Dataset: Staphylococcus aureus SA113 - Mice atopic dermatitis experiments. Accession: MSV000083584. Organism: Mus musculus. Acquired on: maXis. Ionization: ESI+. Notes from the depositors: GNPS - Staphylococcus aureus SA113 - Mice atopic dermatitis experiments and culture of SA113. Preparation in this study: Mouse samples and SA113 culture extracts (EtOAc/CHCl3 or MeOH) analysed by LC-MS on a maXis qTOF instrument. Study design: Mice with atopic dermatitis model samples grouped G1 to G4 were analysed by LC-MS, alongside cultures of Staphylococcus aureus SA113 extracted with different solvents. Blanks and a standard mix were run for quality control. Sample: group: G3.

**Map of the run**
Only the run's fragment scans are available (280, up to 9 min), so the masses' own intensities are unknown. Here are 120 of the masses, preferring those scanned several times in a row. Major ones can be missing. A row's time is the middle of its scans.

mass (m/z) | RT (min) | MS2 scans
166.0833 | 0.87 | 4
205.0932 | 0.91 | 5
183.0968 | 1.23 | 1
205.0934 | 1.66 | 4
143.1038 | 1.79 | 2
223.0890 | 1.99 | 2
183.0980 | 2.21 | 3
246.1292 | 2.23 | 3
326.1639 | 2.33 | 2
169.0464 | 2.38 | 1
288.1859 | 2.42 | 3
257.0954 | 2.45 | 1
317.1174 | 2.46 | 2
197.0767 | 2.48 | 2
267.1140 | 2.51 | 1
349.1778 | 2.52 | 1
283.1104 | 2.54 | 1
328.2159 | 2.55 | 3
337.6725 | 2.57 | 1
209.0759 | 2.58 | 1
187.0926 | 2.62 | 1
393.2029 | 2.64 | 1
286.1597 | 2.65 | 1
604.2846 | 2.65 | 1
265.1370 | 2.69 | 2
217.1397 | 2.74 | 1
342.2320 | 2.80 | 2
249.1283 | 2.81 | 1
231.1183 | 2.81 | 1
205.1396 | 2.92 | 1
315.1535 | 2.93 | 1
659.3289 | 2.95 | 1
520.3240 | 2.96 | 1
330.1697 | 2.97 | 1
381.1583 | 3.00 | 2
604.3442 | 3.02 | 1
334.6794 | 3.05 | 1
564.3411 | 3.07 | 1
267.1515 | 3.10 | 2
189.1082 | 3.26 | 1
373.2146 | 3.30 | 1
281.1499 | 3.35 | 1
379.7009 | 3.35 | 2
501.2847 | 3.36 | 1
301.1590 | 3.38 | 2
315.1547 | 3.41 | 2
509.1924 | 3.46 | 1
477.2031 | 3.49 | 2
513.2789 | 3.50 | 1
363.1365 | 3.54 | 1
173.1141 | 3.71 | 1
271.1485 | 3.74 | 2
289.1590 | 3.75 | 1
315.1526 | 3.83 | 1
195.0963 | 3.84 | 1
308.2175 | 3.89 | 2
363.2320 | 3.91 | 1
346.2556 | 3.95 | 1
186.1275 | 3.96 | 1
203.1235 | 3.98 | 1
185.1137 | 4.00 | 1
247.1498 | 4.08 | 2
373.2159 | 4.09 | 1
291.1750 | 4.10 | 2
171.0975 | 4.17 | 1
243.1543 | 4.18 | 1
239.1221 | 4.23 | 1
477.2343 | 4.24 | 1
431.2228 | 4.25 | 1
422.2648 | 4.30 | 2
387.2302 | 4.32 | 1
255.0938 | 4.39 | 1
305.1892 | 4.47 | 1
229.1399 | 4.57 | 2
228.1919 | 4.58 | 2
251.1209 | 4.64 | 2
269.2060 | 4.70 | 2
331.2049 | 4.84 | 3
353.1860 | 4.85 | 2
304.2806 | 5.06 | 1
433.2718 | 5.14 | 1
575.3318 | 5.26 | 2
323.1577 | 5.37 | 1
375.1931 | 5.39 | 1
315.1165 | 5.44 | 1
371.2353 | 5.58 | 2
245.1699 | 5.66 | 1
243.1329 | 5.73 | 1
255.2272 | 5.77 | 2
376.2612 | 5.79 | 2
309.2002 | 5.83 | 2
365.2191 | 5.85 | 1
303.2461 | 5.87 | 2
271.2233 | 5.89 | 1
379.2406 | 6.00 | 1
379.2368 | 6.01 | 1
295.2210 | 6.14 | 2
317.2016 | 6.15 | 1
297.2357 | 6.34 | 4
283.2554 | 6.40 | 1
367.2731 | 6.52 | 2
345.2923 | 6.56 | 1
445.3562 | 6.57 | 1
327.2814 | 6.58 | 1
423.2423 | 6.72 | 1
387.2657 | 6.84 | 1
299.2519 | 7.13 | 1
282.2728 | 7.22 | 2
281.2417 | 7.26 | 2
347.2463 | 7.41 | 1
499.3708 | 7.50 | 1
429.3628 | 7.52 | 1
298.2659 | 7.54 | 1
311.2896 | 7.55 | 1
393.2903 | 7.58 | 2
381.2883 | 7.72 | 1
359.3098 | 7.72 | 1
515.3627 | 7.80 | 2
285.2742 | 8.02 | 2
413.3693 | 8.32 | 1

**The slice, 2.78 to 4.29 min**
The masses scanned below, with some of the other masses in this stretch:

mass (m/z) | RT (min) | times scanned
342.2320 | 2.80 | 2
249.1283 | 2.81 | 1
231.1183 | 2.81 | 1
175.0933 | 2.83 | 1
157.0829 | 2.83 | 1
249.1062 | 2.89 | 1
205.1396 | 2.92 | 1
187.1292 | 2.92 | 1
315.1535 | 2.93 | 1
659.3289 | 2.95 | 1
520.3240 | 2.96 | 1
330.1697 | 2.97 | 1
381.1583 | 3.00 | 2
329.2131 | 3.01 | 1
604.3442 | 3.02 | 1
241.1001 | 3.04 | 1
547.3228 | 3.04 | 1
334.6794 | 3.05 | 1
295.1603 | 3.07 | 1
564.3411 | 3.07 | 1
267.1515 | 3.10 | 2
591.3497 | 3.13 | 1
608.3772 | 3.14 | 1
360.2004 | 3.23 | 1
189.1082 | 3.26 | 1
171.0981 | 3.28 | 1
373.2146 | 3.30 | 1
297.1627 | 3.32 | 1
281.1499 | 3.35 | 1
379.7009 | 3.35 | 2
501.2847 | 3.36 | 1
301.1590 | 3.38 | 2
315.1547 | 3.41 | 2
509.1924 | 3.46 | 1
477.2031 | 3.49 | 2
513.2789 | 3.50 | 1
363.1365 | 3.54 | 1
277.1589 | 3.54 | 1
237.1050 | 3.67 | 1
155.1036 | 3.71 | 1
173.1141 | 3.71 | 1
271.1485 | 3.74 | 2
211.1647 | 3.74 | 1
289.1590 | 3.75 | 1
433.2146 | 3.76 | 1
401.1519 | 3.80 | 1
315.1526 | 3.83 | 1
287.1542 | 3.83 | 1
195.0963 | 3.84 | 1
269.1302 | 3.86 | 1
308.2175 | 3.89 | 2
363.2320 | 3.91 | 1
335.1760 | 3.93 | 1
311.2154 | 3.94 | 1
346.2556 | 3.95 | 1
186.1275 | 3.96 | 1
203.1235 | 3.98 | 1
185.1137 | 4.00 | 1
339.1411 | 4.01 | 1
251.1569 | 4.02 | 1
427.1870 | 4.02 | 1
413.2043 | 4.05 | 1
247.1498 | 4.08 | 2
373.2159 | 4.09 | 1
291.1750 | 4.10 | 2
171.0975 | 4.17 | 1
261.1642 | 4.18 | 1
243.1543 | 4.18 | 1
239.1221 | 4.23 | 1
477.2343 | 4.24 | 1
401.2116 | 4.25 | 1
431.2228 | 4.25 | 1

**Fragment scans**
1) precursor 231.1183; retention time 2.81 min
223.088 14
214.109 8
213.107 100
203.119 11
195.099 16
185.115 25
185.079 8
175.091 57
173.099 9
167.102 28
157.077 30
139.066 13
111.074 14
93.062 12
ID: Losses from the precursor: 2 H2O to 195.099, CH2O2 to 185.115. No confident formula. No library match.

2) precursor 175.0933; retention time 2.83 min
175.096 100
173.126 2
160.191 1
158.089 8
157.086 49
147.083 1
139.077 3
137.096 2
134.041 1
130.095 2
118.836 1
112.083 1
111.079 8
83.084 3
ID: Losses from the precursor: H2O to 157.086, CH2O2 + H2O to 111.079. By mass alone: 83.084 C6H11+. No confident formula. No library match.

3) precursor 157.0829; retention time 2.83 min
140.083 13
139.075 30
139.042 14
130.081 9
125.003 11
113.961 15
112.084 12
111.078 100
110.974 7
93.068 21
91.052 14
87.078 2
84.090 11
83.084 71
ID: Losses from the precursor: H2O to 139.075, CH2O2 to 111.078, CH2O2 + H2O to 93.068, C2H2O3 to 83.084. No confident formula. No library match.

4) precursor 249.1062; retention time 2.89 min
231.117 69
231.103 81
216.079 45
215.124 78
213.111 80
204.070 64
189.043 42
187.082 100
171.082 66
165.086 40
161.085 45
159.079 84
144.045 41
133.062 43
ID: No confident formula. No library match.

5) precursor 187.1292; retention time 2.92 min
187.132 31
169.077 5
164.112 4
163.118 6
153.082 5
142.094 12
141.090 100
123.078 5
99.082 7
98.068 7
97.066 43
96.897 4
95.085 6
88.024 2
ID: Likely formula C10H18O3 ([M+H]+, ion C10H19O3+). Confidence 0.85.
Peaks:
95.085 C7H11+ loss of C3H8O3
97.066 C6H9O+ loss of C4H10O2
99.082 C6H11O+ loss of C4H8O2
141.090 C8H13O2+ loss of C2H6O
187.132 C10H19O3+ (precursor)

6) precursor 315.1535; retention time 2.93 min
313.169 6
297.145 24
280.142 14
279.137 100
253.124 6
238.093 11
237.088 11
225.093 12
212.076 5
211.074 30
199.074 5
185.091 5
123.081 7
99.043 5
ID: Likely formula C19H22O4 ([M+H]+, ion C19H23O4+). This scan alone may not settle the call. Confidence 0.84.
Peaks:
99.043 C5H7O2+
123.081 C8H11O+
199.074 C13H11O2+
211.074 C14H11O2+
225.093 C15H13O2+ loss of C4H10O2
253.124 C17H17O2+ loss of C2H6O2
279.137 C19H19O2+ loss of 2 H2O
Structure candidates for C19H22O4 [M+H]+, most likely first:
Oc1ccc2cc1Oc1ccc(cc1)CCC(O)CC(O)CC2, p=0.26
Oc1ccc2cc1Oc1ccc(cc1)CCCCC(O)C(O)C2 (in silico), p=0.03
Oc1ccc2cc1Oc1ccc(cc1)C(O)CCCC(O)CC2, p=0.03
none of these, p=0.68

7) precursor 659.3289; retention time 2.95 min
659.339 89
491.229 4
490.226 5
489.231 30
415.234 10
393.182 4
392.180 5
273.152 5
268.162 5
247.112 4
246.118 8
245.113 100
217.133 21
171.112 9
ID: Likely CC(NC(=O)C(N)C(C)C)C(=O)N1CCCC1C(=O)NC(Cc1ccccc1)C(=O)N1CCCC1C(=O)NC(CCC(=O)O)C(=O)O or a close isomer (C32H46N6O9, [M+H]+). Confidence 0.76. Likely class: Carboxylic acids and derivatives.
Peaks:
171.112 C8H15N2O2+
217.133 C13H17N2O+
247.112 C18H15O+
268.162 C8H22N5O5+
273.152 C6H21N6O6+
659.339 C32H47N6O9+ (precursor)

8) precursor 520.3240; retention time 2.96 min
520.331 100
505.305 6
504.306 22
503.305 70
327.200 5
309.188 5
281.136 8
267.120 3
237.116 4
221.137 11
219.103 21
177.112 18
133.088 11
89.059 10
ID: Losses from the precursor: NH3 to 503.305. By mass alone: 89.059 C4H9O2+. Tentative formulas, best first: C29H46NO7+, score 0.49. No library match.

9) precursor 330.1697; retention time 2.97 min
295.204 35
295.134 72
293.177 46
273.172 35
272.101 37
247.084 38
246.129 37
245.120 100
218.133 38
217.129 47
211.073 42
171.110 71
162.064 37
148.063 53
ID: Losses from the precursor: H2O + NH3 to 295.134. No confident formula. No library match.

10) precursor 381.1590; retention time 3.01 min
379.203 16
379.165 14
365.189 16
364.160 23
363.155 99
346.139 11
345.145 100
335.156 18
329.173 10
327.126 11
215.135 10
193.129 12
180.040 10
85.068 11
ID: Losses from the precursor: H2O to 363.155, CH2O2 to 335.156. No confident formula. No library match.

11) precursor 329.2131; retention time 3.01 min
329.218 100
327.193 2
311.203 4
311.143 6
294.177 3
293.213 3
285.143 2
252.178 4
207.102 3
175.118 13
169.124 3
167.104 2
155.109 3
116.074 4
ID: Losses from the precursor: H2O + NH3 to 294.177. By mass alone: 169.124 C10H17O2+. No confident formula. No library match.

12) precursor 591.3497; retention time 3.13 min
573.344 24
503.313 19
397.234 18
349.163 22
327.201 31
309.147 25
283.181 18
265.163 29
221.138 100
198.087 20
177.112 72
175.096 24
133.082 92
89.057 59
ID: Likely HO-PEG13-OH, OCCOCCOCCOCCOCCOCCOCCOCCOCCOCCOCCOCCOCCO (C26H54O14, [M+H]+).

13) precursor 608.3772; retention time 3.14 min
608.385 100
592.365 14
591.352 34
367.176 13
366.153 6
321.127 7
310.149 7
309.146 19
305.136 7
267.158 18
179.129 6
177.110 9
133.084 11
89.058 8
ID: Appears at about the same time as scan 12, and the two masses fit one molecule, C26H54O14, as [M+H]+ there and [M+NH4]+ here. That would make the ion C26H58NO14+.

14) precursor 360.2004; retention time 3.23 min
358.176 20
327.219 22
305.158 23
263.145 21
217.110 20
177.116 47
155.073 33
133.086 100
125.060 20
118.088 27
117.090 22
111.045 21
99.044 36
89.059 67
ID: By mass alone: 118.088 C5H12NO2+, 89.059 C4H9O2+. Possible markers: 89.059 (polyethylene glycol unit). No confident formula. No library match.

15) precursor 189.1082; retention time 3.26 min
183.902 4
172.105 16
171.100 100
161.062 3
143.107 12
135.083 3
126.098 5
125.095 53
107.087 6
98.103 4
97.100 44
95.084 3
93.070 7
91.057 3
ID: [M+H]+ of C9H16O4; best candidate, uncertain: Azelaic acid, O=C(O)CCCCCCCC(=O)O. Confidence 0.67.
Peaks:
93.070 C7H9+
107.087 C8H11+
125.095 C8H13O+ loss of CH2O2 + H2O
143.107 C8H15O2+ loss of CH2O2
171.100 C9H15O3+ loss of H2O
Structure candidates for C9H16O4 [M+H]+, most likely first:
Azelaic acid, O=C(O)CCCCCCCC(=O)O, p=0.67
none of these, p=0.33

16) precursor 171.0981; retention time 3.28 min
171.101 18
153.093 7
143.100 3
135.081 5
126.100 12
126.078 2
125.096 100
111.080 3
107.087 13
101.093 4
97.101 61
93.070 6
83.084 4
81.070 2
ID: Appears at about the same time as scan 15, and together they fit one molecule, C9H16O4, as [M+H]+ there and [M+H-H2O]+ here. From this scan alone: By mass alone: 107.087 C8H11+. No confident formula. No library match.

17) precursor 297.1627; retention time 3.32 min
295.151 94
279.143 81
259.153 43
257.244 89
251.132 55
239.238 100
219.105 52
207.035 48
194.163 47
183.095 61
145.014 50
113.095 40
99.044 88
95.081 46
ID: No confident formula. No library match.

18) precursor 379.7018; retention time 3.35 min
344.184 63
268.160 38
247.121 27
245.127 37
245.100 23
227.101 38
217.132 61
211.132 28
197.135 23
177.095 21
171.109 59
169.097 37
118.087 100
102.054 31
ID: By mass alone: 118.087 C5H12NO2+, 102.054 C4H8NO2+. No confident formula. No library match.

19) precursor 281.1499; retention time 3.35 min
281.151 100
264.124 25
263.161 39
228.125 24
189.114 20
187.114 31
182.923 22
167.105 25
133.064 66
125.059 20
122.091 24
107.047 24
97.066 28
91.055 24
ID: Losses from the precursor: NH3 to 264.124. No confident formula. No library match.

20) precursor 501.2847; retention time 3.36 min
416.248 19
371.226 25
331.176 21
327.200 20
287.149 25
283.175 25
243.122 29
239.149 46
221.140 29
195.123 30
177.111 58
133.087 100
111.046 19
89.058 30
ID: By mass alone: 111.046 C6H7O2+, 89.058 C4H9O2+. Possible markers: 89.058 (polyethylene glycol unit). No confident formula. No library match.

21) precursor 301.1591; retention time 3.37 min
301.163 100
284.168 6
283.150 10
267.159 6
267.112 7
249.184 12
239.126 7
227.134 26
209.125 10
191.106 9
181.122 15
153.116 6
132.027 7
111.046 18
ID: Losses from the precursor: H2O to 283.150. By mass alone: 111.046 C6H7O2+. No confident formula. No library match.

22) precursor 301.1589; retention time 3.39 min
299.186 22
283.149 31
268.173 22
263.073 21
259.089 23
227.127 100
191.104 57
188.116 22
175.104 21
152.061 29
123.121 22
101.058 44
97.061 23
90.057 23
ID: Losses from the precursor: H2O to 283.149. No confident formula. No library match.

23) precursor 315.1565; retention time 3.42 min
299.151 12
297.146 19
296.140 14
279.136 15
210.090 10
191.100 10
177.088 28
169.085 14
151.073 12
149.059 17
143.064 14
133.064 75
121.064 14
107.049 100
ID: Likely formula C19H22O4 ([M+H]+, ion C19H23O4+). Confidence 0.79.
Peaks:
107.049 C7H7O+
121.064 C8H9O+
133.064 C9H9O+
149.059 C9H9O2+
169.085 C9H13O3+
279.136 C19H19O2+ loss of 2 H2O
297.146 C19H21O3+ loss of H2O

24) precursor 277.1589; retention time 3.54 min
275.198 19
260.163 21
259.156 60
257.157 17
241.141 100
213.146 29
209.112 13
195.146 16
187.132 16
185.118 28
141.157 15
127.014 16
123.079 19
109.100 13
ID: Losses from the precursor: HF to 257.157, 2 H2O to 241.141, CH2O2 + H2O to 213.146. No confident formula. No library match.

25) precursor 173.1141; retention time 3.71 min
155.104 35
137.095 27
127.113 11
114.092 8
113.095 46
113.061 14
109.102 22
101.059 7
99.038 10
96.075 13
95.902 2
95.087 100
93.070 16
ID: Likely formula C9H16O3 ([M+H]+, ion C9H17O3+). Confidence 0.90.
Peaks:
93.070 C7H9+
95.087 C7H11+ loss of C2H6O3
101.059 C5H9O2+ loss of C4H8O
109.102 C8H13+ loss of CH2O2 + H2O
113.061 C6H9O2+ loss of C3H8O
113.095 C7H13O+ loss of C2H4O2
127.113 C8H15O+ loss of CH2O2
137.095 C9H13O+ loss of 2 H2O

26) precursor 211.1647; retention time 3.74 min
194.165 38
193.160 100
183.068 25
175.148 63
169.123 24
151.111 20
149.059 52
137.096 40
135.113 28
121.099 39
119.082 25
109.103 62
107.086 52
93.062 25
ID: No confident formula. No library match.

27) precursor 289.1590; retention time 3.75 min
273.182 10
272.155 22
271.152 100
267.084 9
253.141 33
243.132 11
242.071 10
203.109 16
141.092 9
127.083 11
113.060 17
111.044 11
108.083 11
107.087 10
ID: Losses from the precursor: H2O to 271.152, 2 H2O to 253.141. By mass alone: 107.087 C8H11+. No confident formula. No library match.

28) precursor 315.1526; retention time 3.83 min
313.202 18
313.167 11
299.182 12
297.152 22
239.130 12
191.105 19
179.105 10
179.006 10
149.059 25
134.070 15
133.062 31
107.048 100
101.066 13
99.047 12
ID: Tentative formulas, best first: C14H23N2O6+, score 0.09. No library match.

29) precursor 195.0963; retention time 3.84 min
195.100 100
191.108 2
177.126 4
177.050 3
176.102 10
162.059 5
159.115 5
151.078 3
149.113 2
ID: Composition C9H16NaO3+; not identified further. Another ion of the same compound would help confirm this.

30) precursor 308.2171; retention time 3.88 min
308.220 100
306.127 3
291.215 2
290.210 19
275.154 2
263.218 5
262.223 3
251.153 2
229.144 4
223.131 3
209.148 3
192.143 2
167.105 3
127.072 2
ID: Losses from the precursor: H2O to 290.210. Tentative formulas, best first: C18H30NO3+, score 0.76. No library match.

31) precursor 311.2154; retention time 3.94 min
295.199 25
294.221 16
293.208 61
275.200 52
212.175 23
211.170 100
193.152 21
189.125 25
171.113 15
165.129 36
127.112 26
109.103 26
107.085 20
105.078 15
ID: Losses from the precursor: H2O to 293.208. By mass alone: 109.103 C8H13+. No confident formula. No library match.

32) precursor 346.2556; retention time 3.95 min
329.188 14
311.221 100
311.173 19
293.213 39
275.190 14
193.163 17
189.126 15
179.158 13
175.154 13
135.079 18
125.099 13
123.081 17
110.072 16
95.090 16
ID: Best ion formula, uncertain: C18H36NO5+.

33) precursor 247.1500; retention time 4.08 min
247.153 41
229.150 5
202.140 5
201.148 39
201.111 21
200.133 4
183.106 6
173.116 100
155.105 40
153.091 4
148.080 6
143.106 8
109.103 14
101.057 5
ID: Losses from the precursor: CH2O2 to 201.148, C2H6O to 201.111. No confident formula. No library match.

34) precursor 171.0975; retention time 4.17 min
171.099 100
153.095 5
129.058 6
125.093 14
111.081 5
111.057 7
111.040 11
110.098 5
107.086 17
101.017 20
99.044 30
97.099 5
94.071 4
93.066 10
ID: Losses from the precursor: CH2O2 to 125.093, C2H2O3 to 97.099. By mass alone: 110.098 C7H12N+, 107.086 C8H11+. No confident formula. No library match.

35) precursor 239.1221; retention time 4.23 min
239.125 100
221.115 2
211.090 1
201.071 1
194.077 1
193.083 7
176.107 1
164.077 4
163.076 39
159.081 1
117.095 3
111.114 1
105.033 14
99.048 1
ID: Best ion formula, uncertain: C11H20NaO4+. Another ion of the same compound would help confirm this.

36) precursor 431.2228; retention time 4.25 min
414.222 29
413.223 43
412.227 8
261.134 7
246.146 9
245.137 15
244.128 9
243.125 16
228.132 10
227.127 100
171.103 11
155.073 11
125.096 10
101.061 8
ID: By mass alone: 101.061 C5H9O2+. No confident formula. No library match.

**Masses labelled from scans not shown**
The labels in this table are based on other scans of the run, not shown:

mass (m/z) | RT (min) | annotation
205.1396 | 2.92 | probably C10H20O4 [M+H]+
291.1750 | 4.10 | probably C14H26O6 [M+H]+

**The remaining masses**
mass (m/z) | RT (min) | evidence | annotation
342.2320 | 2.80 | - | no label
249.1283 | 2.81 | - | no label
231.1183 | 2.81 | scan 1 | no label
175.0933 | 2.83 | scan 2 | no label
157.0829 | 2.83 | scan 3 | no label
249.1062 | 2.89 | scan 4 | no label
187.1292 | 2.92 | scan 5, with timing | probably [M+H-H2O]+ of the molecule that gives 205.1396 (C10H20O4)
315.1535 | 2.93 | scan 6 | probably C19H22O4 [M+H]+
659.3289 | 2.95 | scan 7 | likely CC(NC(=O)C(N)C(C)C)C(=O)N1CCCC1C(=O)NC(Cc1ccccc1)C(=O)N1CCCC1C(=O)NC(CCC(=O)O)C(=O)O or an isomer, C32H46N6O9 [M+H]+
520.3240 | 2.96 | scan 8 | no label
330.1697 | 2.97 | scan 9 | no label
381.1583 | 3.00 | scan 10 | no label
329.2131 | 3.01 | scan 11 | no label
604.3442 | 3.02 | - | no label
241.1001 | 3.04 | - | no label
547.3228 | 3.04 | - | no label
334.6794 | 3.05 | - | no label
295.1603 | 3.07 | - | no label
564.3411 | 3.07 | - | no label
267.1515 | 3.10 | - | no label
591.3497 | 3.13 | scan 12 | likely HO-PEG13-OH, C26H54O14 [M+H]+, usually a lab contaminant
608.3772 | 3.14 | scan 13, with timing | probably [M+NH4]+ of the molecule that gives 591.3497 (likely HO-PEG13-OH), usually a lab contaminant
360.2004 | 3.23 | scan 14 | no label
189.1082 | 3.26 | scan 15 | tentatively Azelaic acid, C9H16O4 [M+H]+
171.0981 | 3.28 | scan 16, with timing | probably [M+H-H2O]+ of the molecule that gives 189.1082 (tentatively Azelaic acid)
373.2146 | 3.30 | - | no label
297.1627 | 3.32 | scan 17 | no label
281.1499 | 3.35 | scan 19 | no label
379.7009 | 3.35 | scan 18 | no label
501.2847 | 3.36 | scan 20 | no label
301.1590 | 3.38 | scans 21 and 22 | no label
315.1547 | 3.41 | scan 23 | probably C19H22O4 [M+H]+
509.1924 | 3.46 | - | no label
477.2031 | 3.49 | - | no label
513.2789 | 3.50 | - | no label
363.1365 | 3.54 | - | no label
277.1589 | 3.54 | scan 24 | no label
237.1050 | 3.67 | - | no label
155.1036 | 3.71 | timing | probably [M+H-H2O]+ of the molecule that gives 173.1141 (C9H16O3)
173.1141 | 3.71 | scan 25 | probably C9H16O3 [M+H]+
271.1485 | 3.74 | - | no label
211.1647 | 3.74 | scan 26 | no label
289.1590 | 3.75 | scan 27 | no label
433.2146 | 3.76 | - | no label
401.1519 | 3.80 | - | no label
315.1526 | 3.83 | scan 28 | no label
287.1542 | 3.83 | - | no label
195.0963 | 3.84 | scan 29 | probably C9H16NaO3+
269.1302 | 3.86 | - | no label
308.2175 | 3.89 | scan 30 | no label
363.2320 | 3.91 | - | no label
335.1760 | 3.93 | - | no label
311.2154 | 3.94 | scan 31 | no label
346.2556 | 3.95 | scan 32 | tentatively C18H36NO5+
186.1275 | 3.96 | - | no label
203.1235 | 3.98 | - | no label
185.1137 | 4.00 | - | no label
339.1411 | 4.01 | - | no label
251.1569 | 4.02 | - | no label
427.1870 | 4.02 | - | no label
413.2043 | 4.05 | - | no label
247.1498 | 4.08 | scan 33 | no label
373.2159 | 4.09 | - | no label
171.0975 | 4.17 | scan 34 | no label
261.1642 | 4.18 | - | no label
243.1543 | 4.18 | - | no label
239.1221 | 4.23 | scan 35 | tentatively C11H20NaO4+
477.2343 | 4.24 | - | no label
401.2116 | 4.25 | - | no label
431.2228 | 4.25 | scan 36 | no label

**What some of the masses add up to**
- At 2.92 min, 2 masses probably come from one molecule, C10H20O4: 205.1396 [M+H]+ and 187.1292 [M+H-H2O]+.
- At 3.13 min, 2 masses probably come from one molecule, likely HO-PEG13-OH (C26H54O14), usually a lab contaminant: 591.3497 [M+H]+ and 608.3772 [M+NH4]+.
- At 3.26 min, 2 masses probably come from one molecule, tentatively Azelaic acid (C9H16O4): 189.1082 [M+H]+ and 171.0981 [M+H-H2O]+.
- At 3.71 min, 2 masses probably come from one molecule, C9H16O3: 173.1141 [M+H]+ and 155.1036 [M+H-H2O]+.